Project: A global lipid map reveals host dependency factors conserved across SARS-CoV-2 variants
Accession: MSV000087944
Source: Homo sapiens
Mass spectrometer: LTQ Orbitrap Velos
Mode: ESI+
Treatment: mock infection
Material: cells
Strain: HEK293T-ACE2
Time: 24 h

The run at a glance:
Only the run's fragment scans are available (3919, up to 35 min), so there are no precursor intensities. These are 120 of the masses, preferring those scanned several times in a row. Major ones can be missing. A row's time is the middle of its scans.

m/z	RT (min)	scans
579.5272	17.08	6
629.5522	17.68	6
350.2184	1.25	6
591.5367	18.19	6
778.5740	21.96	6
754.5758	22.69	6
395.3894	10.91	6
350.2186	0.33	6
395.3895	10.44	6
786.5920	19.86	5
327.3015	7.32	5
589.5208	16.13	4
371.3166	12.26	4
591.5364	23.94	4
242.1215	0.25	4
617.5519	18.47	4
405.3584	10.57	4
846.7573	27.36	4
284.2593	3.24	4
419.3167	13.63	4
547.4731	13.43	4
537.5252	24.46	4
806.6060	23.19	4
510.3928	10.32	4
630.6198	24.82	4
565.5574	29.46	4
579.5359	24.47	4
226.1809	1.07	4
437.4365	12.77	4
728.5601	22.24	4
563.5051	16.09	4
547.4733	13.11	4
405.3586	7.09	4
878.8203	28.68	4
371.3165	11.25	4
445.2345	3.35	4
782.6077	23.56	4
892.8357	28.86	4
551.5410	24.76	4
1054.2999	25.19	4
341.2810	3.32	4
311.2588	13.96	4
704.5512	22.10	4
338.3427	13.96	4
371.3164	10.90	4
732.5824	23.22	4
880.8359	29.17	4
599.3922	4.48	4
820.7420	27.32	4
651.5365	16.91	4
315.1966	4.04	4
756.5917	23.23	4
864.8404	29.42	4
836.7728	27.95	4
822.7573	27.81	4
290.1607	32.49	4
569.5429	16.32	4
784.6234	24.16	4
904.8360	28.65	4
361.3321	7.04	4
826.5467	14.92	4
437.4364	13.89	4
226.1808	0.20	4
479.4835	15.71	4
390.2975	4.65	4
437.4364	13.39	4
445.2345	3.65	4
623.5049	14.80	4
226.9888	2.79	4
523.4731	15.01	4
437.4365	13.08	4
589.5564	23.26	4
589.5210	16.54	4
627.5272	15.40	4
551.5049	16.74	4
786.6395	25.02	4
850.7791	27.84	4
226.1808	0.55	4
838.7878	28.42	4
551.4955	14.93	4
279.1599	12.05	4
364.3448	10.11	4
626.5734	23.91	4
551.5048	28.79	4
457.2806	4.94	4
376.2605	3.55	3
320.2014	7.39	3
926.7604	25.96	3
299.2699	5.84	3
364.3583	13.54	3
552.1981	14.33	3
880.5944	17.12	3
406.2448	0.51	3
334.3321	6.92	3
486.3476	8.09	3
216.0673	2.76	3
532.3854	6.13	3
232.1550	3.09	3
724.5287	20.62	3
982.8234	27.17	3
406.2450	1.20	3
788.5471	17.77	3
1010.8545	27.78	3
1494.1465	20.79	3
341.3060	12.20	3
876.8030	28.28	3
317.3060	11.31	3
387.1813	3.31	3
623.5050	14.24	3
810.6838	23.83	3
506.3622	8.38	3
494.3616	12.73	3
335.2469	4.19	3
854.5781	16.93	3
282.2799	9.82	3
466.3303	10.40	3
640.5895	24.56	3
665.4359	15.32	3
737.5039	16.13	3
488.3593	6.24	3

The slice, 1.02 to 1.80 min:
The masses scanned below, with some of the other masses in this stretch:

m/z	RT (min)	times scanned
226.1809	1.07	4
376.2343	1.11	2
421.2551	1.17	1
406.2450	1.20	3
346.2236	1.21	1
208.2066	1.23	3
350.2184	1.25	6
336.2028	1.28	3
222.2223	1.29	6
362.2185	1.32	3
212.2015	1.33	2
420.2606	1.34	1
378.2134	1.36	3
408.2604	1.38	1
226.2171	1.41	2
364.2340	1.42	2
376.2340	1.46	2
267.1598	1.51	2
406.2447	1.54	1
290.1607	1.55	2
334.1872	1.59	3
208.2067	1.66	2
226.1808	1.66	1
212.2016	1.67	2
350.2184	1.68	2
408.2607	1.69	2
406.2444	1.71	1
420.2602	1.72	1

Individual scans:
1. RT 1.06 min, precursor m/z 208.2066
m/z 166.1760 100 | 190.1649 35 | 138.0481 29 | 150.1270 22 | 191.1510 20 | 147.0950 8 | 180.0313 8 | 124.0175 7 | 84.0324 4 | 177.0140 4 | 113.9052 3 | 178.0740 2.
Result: Best ion formula, uncertain: C14H26N+. Much of the strong signal is not assigned to this ion.

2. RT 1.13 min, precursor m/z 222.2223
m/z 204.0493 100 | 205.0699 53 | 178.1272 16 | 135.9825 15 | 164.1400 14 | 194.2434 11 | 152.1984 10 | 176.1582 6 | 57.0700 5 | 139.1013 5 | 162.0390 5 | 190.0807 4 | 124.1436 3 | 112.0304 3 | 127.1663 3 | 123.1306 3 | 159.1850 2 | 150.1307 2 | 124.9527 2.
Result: Low-mass fragments fit 57.0700 C4H9+. No confident formula. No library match.

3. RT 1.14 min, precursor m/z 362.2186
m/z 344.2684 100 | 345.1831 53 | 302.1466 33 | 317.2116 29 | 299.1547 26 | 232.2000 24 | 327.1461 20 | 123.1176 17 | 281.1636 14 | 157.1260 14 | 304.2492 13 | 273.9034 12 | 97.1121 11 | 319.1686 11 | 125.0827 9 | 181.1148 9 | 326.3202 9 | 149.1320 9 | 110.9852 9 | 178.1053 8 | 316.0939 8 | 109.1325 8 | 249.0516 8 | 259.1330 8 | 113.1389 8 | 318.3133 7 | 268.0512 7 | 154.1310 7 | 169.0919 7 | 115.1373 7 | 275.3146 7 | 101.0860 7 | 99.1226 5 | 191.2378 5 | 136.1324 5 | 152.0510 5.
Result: Low-mass fragments fit 125.0827 C5H9N4+, 123.1176 C9H15+. No confident formula. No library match.

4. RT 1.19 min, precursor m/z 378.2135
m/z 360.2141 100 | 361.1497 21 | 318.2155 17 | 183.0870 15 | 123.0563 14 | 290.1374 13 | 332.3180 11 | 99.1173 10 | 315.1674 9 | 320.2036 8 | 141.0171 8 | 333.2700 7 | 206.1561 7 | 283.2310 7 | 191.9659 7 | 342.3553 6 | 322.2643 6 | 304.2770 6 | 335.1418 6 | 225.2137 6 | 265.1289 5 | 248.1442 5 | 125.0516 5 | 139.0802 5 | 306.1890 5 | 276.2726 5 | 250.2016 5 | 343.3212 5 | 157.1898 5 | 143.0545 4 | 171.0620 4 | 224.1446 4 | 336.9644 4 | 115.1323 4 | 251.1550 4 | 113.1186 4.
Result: Low-mass fragments fit 123.0563 C6H7N2O+, 99.1173 C7H15+. No confident formula. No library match.

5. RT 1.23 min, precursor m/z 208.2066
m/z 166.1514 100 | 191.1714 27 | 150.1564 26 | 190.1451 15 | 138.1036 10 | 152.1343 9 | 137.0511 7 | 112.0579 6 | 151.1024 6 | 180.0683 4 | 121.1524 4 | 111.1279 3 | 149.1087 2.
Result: Best ion formula, uncertain: C14H26N+. Much of the strong signal is not assigned to this ion.

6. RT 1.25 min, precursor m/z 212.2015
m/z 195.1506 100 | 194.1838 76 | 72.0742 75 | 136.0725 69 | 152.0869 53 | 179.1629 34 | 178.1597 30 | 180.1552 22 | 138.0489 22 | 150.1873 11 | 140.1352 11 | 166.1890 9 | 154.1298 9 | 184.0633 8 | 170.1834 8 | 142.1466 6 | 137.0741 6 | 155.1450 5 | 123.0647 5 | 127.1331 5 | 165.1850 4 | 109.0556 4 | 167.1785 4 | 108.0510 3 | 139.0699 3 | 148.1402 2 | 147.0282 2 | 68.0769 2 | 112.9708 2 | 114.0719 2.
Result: Best ion formula, uncertain: C13H26NO+. Much of the strong signal is not assigned to this ion.

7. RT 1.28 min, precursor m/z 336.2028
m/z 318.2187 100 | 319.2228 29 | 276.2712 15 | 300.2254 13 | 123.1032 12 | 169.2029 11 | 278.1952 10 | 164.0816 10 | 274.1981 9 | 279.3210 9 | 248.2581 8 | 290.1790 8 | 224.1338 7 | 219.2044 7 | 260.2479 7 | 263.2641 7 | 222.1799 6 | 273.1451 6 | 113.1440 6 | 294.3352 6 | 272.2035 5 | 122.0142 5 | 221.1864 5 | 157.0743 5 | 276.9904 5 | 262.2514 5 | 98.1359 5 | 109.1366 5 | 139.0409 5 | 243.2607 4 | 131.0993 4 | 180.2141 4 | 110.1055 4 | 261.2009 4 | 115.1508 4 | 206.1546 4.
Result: Precursor loses HCl to 300.2254. Low-mass fragments fit 164.0816 C8H10N3O+. No confident formula. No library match.

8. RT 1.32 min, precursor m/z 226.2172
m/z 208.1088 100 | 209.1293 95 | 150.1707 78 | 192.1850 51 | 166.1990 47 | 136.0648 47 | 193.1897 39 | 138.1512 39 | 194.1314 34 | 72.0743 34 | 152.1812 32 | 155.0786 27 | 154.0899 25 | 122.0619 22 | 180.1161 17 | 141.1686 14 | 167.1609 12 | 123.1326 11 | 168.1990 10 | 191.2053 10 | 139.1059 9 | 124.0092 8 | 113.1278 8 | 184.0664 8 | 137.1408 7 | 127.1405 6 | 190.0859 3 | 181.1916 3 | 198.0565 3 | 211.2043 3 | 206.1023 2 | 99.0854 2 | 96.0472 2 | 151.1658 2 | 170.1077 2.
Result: Best ion formula, uncertain: C14H28NO+. This ion alone may not settle the call. Much of the strong signal is not assigned to this ion.

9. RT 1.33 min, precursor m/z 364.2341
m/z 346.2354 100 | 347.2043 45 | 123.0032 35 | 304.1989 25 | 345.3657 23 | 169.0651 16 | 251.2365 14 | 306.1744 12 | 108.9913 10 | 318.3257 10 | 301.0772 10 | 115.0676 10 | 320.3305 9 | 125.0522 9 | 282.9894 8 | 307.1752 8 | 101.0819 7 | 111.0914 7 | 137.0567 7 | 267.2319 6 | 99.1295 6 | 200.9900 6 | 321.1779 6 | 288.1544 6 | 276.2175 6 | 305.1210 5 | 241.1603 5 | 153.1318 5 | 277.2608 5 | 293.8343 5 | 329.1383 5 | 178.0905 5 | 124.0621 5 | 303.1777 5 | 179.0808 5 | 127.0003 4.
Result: Low-mass fragments fit 111.0914 C6H11N2+, 101.0819 C3H9N4+. No confident formula. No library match.

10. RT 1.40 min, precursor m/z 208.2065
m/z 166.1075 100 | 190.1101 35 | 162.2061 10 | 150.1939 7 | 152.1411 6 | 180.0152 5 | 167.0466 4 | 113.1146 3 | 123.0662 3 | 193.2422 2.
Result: Best ion formula, uncertain: C14H26N+. Much of the strong signal is not assigned to this ion.

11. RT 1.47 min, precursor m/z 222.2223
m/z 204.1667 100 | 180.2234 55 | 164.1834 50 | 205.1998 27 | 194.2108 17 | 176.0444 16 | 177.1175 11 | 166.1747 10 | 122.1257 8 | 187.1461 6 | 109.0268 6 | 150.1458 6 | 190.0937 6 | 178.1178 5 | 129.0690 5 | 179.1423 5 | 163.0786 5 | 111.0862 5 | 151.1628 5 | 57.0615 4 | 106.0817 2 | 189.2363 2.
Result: Best ion formula, uncertain: C15H28N+. Much of the strong signal is not assigned to this ion.

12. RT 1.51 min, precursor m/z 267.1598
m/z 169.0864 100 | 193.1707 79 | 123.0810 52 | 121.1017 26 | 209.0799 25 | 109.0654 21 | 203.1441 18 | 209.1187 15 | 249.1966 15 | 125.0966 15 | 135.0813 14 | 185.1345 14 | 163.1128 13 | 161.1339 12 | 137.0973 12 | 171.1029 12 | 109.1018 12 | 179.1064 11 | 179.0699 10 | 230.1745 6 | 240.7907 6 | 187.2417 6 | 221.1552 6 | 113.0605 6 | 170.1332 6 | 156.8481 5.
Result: Ion C15H23O4+, likely [M+H]+ of C15H22O4; structure open.
Annotated peaks:
  109.0654 C7H9O+
  109.1018 C8H13+
  113.0605 C6H9O2+
  121.1017 C9H13+
  123.0810 C8H11O+
  125.0966 C8H13O+
  135.0813 C9H11O+
  137.0973 C9H13O+
  161.1339 C12H17+
  163.1128 C11H15O+
  169.0864 C9H13O3+ loss of C6H10O
  171.1029 C9H15O3+ loss of C6H8O
  179.1064 C11H15O2+ loss of C4H8O2
  203.1441 C14H19O+ loss of CH2O2 + H2O
  209.1187 C12H17O3+ loss of C3H6O
  221.1552 C14H21O2+ loss of CH2O2

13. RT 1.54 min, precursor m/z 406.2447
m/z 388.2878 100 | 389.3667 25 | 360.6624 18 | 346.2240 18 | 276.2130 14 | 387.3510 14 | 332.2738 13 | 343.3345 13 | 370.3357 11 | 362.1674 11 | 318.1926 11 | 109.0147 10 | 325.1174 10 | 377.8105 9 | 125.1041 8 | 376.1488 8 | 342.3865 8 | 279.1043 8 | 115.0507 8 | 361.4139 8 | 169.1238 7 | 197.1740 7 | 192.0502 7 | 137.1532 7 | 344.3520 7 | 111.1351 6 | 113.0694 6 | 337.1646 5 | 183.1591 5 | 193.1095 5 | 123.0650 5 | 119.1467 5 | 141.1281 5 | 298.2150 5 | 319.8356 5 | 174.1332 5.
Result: Precursor loses C2H4O2 to 346.2240. Low-mass fragments fit 169.1238 C10H17O2+, 141.1281 C9H17O+, 115.0507 C4H7N2O2+. No confident formula. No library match.

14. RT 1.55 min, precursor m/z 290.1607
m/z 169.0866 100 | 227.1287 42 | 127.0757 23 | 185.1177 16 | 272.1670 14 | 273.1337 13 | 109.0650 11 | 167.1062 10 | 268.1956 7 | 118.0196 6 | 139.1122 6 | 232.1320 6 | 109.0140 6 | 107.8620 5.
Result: The ion is C13H24NO6+.
Annotated peaks:
  109.0140 C2H5O5+
  109.0650 C7H9O+
  127.0757 C7H11O2+
  139.1122 C9H15O+
  169.0866 C9H13O3+
  185.1177 C10H17O3+
  227.1287 C12H19O4+ loss of CH5NO2
  273.1337 C13H21O6+ loss of NH3

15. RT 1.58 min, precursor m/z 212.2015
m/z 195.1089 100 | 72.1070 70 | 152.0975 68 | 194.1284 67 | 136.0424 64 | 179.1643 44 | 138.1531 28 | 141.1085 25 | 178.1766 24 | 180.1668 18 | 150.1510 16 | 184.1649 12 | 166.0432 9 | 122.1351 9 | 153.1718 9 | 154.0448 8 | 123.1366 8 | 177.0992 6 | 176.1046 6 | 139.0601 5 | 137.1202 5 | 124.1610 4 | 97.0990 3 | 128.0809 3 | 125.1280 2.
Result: Best ion formula, uncertain: C13H26NO+. Much of the strong signal is not assigned to this ion.

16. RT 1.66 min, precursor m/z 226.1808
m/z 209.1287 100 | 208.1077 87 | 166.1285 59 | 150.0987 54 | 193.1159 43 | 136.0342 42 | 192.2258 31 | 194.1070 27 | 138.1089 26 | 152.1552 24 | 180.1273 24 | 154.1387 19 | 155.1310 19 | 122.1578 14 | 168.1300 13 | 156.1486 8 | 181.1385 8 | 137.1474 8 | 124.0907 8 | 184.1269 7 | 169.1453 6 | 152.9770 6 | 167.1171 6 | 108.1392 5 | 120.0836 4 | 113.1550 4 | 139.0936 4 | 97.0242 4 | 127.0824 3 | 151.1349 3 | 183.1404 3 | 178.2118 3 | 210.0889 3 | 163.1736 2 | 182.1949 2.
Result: Best ion formula, uncertain: C13H24NO2+. Much of the strong signal is not assigned to this ion.

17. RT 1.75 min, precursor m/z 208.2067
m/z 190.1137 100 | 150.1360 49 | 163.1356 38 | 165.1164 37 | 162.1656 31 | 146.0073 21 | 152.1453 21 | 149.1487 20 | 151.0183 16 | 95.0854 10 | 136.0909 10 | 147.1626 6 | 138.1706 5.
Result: Best ion formula, uncertain: C14H26N+. Much of the strong signal is not assigned to this ion.

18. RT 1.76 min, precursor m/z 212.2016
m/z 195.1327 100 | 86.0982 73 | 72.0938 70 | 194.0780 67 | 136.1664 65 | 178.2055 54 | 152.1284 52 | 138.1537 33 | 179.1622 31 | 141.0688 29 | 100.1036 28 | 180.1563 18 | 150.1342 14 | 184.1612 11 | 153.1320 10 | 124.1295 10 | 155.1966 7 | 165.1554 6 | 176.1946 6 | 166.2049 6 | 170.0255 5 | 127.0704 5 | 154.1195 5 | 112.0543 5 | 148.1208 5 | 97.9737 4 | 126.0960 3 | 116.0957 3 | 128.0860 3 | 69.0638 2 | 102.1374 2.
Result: Best ion formula, uncertain: C13H26NO+. Much of the strong signal is not assigned to this ion.

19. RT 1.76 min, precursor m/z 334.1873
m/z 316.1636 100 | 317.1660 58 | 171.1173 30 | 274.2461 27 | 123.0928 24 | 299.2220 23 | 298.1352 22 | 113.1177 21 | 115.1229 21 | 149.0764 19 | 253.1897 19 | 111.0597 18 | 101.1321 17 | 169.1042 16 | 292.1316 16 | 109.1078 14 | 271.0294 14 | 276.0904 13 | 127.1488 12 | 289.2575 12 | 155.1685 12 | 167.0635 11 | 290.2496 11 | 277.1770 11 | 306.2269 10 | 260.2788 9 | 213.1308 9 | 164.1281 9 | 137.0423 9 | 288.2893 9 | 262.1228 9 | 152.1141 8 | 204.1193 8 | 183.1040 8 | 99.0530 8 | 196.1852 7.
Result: Low-mass fragments fit 164.1281 C7H18NO3+, 127.1488 C9H19+, 123.0928 C7H11N2+, 115.1229 C6H15N2+, 101.1321 C7H17+. No confident formula. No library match.

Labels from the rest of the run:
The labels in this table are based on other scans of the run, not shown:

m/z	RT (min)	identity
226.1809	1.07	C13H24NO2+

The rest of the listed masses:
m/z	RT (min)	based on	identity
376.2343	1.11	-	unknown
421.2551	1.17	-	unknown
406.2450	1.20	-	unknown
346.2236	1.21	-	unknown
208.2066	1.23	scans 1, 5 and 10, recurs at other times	tentatively C14H26N+ (the spectrum may be mixed) (perhaps background, or a peak's tail)
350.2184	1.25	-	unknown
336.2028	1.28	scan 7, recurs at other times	unknown (perhaps background, or a peak's tail)
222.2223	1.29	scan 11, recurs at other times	tentatively C15H28N+ (the spectrum may be mixed) (perhaps background, or a peak's tail)
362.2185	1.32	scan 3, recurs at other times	unknown (perhaps background, or a peak's tail)
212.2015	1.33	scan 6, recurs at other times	tentatively C13H26NO+ (the spectrum may be mixed) (perhaps background, or a peak's tail)
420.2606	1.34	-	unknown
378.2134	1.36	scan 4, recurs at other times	unknown (perhaps background, or a peak's tail)
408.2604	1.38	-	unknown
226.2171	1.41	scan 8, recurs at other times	tentatively C14H28NO+ (the spectrum may be mixed) (perhaps background, or a peak's tail)
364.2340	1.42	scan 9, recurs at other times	unknown (perhaps background, or a peak's tail)
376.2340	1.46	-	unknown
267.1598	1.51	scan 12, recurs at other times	probably C15H22O4 [M+H]+ (perhaps background, or a peak's tail)
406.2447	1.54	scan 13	unknown
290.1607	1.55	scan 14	C13H24NO6+
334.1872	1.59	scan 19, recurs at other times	unknown (perhaps background, or a peak's tail)
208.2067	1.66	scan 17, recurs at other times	tentatively C14H26N+ (the spectrum may be mixed) (perhaps background, or a peak's tail)
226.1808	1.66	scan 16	tentatively C13H24NO2+ (the spectrum may be mixed)
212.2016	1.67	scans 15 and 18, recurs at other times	tentatively C13H26NO+ (the spectrum may be mixed) (perhaps background, or a peak's tail)
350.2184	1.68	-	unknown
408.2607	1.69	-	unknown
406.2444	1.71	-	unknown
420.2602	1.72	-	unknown